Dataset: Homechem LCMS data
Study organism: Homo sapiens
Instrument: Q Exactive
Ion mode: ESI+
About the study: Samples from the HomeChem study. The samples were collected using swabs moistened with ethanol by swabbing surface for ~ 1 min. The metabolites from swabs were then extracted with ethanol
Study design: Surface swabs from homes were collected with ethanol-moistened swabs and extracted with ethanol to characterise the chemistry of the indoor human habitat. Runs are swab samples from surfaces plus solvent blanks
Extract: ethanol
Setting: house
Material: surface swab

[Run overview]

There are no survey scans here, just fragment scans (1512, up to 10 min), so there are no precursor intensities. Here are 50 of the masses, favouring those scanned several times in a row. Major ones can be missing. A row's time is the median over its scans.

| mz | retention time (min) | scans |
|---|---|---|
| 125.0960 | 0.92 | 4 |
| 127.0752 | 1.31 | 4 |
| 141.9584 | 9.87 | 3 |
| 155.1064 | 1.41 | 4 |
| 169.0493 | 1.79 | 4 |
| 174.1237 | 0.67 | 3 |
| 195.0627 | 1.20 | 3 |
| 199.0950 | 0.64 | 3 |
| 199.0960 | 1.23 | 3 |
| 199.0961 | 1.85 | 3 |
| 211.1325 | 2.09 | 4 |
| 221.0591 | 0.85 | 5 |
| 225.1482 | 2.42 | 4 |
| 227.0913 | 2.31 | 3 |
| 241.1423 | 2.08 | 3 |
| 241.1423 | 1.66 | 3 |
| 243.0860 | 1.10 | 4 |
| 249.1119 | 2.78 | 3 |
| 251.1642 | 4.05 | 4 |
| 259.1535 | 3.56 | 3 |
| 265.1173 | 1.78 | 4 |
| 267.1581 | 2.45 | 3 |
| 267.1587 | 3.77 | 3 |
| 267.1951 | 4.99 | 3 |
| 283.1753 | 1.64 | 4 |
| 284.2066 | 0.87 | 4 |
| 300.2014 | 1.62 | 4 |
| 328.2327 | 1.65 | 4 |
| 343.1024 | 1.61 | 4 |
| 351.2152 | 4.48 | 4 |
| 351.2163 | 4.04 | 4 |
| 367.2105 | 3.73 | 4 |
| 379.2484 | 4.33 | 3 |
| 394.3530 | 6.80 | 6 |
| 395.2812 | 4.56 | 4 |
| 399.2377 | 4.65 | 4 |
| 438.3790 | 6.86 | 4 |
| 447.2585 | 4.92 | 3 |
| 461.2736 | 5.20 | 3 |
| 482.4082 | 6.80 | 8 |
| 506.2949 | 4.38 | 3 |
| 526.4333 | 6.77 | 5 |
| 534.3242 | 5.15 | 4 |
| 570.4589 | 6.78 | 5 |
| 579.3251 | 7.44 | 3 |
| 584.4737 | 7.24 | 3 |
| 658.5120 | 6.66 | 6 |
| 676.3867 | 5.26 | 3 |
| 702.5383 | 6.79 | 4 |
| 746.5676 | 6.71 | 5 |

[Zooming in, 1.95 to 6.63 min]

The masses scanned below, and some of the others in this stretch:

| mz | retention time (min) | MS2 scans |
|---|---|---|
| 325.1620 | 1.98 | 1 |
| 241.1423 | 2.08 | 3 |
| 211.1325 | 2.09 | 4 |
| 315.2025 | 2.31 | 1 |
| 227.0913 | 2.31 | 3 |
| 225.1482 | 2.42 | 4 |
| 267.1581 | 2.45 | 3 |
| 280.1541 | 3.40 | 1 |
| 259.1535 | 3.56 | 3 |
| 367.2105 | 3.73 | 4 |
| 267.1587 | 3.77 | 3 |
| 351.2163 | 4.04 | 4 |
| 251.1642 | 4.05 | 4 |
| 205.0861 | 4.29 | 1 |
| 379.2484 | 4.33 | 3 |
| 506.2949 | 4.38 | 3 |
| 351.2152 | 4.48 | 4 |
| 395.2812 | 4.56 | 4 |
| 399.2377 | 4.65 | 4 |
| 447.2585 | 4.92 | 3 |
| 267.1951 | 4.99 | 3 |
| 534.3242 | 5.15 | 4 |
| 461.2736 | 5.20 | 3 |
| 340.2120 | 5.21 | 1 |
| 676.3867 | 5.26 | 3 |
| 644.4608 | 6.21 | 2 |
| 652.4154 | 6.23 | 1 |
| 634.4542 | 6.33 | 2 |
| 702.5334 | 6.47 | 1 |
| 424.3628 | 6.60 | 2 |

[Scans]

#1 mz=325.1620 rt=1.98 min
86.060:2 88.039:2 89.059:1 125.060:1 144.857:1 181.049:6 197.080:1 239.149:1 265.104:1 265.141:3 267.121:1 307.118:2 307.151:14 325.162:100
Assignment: Ion C15H26NaO6+, likely [M+Na]+ of C15H26O6; structure open. Confidence 0.84.
Fragment ions: m/z 89.059 C4H9O2+; m/z 125.060 C7H9O2+; m/z 197.080 C10H13O4+; m/z 239.149 C10H23O6+; m/z 265.104 C12H18NaO5+; m/z 265.141 C13H22NaO4+; m/z 307.151 C15H24NaO5+; m/z 325.162 C15H26NaO6+ (precursor)

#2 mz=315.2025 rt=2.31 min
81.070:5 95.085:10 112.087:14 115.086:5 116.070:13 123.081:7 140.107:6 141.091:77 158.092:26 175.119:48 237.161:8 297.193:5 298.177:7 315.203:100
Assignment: Ion C14H27N4O4+, likely [M+H]+ of C14H26N4O4; structure open. Confidence 0.76.
Fragment ions: m/z 81.070 C6H9+; m/z 95.085 C7H11+; m/z 112.087 C5H10N3+; m/z 115.086 C5H11N2O+; m/z 116.070 C5H10NO2+; m/z 123.081 C8H11O+; m/z 140.107 C8H14NO+; m/z 141.091 C8H13O2+; m/z 158.092 C6H12N3O2+; m/z 175.119 C6H15N4O2+; m/z 297.193 C14H25N4O3+; m/z 315.203 C14H27N4O4+ (precursor)

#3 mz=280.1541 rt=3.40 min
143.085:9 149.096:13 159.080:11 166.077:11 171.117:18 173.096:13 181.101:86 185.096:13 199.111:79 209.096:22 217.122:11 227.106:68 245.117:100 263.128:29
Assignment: Ion C15H22NO4+, likely [M+NH4]+ of C15H18O4; structure open. Confidence 0.99.
Fragment ions: m/z 143.085 C11H11+; m/z 149.096 C10H13O+; m/z 159.080 C11H11O+; m/z 166.077 C13H10+•; m/z 171.117 C13H15+; m/z 173.096 C12H13O+; m/z 181.101 C14H13+; m/z 185.096 C13H13O+; m/z 199.111 C14H15O+; m/z 209.096 C15H13O+; m/z 217.122 C14H17O2+; m/z 227.106 C15H15O2+; m/z 245.117 C15H17O3+; m/z 263.128 C15H19O4+
Ranked candidates for C15H18O4 [M+NH4]+: 0.24 Helenalin, C=C1C(=O)OC2CC(C)C3C=CC(=O)C3(C)C(O)C12; 0.05 Parthenin, C=C1C(=O)OC2C1CCC(C)C1(O)C=CC(=O)C21C; 0.71 none of these

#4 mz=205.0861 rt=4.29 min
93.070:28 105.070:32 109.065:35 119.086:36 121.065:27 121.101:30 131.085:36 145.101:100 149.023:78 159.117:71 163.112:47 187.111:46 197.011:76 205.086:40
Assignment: Ion formula C12H13O3+; adduct and structure open. Confidence 1.00.
Fragment ions: m/z 93.070 C7H9+; m/z 105.070 C8H9+; m/z 109.065 C7H9O+; m/z 119.086 C9H11+; m/z 121.065 C8H9O+; m/z 121.101 C9H13+; m/z 131.085 C10H11+; m/z 149.023 C8H5O3+; m/z 205.086 C12H13O3+ (precursor)
Ranked candidates for C12H14O4 [M+H-H2O]+: 0.16 Monobutyl phthalate, CCCCOC(=O)c1ccccc1C(=O)O; 0.84 none of these

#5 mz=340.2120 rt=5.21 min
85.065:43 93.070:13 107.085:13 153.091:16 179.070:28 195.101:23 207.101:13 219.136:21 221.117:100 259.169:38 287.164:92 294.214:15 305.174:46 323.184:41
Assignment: Tentative composition C18H30NO5+. Confidence 0.77.
Fragment ions: m/z 85.065 C5H9O+; m/z 93.070 C7H9+; m/z 107.085 C8H11+; m/z 153.091 C9H13O2+; m/z 179.070 C10H11O3+; m/z 195.101 C11H15O3+; m/z 207.101 C12H15O3+; m/z 221.117 C13H17O3+; m/z 259.169 C17H23O2+; m/z 287.164 C18H23O3+; m/z 305.174 C18H25O4+; m/z 323.184 C18H27O5+

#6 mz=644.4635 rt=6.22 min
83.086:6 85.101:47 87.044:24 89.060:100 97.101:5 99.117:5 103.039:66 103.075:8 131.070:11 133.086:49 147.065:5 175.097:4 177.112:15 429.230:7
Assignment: Low-mass fragments fit 133.086 C6H13O3+, 131.070 C6H11O3+, 103.075 C5H11O2+, 103.039 C4H7O3+, 89.060 C4H9O2+, 87.044 C4H7O2+, 85.101 C6H13+, 83.086 C6H11+. Commonly read as 133.086 (polyethylene glycol unit), 89.060 (polyethylene glycol unit), though other structures fit.

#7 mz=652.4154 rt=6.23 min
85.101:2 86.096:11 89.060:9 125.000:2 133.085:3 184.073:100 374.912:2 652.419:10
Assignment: Ion formula C32H63NO10P+; adduct and structure open. Confidence 0.99. Likely class: Glycerophospholipids.
Fragment ions: m/z 86.096 C5H12N+; m/z 89.060 C4H9O2+; m/z 184.073 C5H15NO4P+; m/z 652.419 C32H63NO10P+ (precursor)

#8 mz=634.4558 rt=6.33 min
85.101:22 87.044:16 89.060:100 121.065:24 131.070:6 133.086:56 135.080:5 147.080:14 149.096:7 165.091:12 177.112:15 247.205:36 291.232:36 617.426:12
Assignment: Tentatively Nonoxynol-9, CCCCCCCCCc1ccc(OCCOCCOCCOCCOCCOCCOCCOCCOCCO)cc1 (C33H60O10, [M+NH4]+). Confidence 0.61. Likely class: Phenol ethers.
Fragment ions: m/z 85.101 C6H13+; m/z 87.044 C4H7O2+; m/z 89.060 C4H9O2+; m/z 121.065 C8H9O+; m/z 131.070 C6H11O3+; m/z 133.086 C6H13O3+; m/z 147.080 C10H11O+; m/z 149.096 C10H13O+; m/z 165.091 C10H13O2+; m/z 177.112 C8H17O4+; m/z 247.205 C17H27O+; m/z 291.232 C19H31O2+; m/z 617.426 C33H61O10+
Ranked candidates for C33H60O10 [M+NH4]+: 0.61 Nonoxynol-9, CCCCCCCCCc1ccc(OCCOCCOCCOCCOCCOCCOCCOCCOCCO)cc1; 0.06 CCC(C)CCC(CC)c1ccc(OCCOCCOCCOCCOCCOCCOCCOCCOCCO)cc1; 0.05 CCC(C)CC(C)(CC)c1ccc(OCCOCCOCCOCCOCCOCCOCCOCCOCCO)cc1; 0.03 CCCCCCCCCc1ccccc1OCCOCCOCCOCCOCCOCCOCCOCCOCCO; 0.25 none of these

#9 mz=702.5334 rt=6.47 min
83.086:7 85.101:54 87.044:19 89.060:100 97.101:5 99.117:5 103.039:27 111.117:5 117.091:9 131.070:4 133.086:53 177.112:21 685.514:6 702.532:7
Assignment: Ion C35H76NO12+, likely [M+NH4]+ of C35H72O12; structure open. Confidence 0.79.
Fragment ions: m/z 83.086 C6H11+; m/z 85.101 C6H13+; m/z 87.044 C4H7O2+; m/z 89.060 C4H9O2+; m/z 97.101 C7H13+; m/z 99.117 C7H15+; m/z 103.039 C4H7O3+; m/z 111.117 C8H15+; m/z 117.091 C6H13O2+; m/z 131.070 C6H11O3+; m/z 133.086 C6H13O3+; m/z 177.112 C8H17O4+; m/z 702.532 C35H76NO12+ (precursor)
Ranked candidates for C35H72O12 [M+NH4]+: 0.47 CCCCCCCCCCCCCOCCOCCOCCOCCOCCOCCOCCOCCOCCOCCOCCO; 0.04 CC(C)CCCCCCCCCCOCCOCCOCCOCCOCCOCCOCCOCCOCCOCCOCCO; 0.49 none of these

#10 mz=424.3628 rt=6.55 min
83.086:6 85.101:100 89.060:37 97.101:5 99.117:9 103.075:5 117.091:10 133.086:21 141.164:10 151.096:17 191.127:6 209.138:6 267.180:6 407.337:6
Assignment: Ion C22H50NO6+, likely [M+NH4]+ of C22H46O6; structure open. Confidence 0.98. Likely class: Organooxygen compounds.
Fragment ions: m/z 83.086 C6H11+; m/z 85.101 C6H13+; m/z 97.101 C7H13+; m/z 99.117 C7H15+; m/z 103.075 C5H11O2+; m/z 117.091 C6H13O2+; m/z 141.164 C10H21+; m/z 151.096 C6H15O4+; m/z 191.127 C9H19O4+; m/z 209.138 C9H21O5+; m/z 267.180 C12H27O6+; m/z 407.337 C22H47O6+
Ranked candidates for C22H46O6 [M+NH4]+: 0.17 CCCCCCCCCCOCC(C)OCC(C)OCCOCCOCCO (in silico); 0.83 none of these

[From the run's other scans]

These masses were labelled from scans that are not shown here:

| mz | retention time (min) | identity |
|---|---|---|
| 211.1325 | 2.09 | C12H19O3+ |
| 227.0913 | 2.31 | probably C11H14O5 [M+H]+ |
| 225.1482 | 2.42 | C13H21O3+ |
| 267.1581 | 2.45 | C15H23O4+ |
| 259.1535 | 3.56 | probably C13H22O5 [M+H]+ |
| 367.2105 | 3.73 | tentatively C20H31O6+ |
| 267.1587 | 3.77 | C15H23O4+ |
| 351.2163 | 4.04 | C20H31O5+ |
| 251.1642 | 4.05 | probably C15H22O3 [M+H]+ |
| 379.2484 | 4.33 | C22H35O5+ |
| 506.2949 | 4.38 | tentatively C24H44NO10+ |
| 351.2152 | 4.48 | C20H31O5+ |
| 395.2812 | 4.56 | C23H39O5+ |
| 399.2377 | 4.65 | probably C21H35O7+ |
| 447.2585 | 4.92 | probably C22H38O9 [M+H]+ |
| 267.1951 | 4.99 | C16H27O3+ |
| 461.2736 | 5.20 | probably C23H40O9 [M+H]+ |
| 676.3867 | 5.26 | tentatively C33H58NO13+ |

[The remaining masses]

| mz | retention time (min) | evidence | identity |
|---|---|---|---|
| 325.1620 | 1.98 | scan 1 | probably C15H26O6 [M+Na]+ |
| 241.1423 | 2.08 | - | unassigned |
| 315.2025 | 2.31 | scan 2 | probably C14H26N4O4 [M+H]+ |
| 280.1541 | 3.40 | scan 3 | probably C15H18O4 [M+NH4]+ |
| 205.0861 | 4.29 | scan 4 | C12H13O3+ |
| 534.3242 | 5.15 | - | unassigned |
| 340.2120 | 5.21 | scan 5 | tentatively C18H30NO5+ |
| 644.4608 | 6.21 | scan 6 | unassigned |
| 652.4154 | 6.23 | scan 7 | C32H63NO10P+ |
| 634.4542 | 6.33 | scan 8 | tentatively Nonoxynol-9, C33H60O10 [M+NH4]+, usually a lab contaminant |
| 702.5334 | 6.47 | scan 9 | probably C35H72O12 [M+NH4]+ |
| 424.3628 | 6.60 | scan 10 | probably C22H46O6 [M+NH4]+, in a PEG-type series, so probably a contaminant |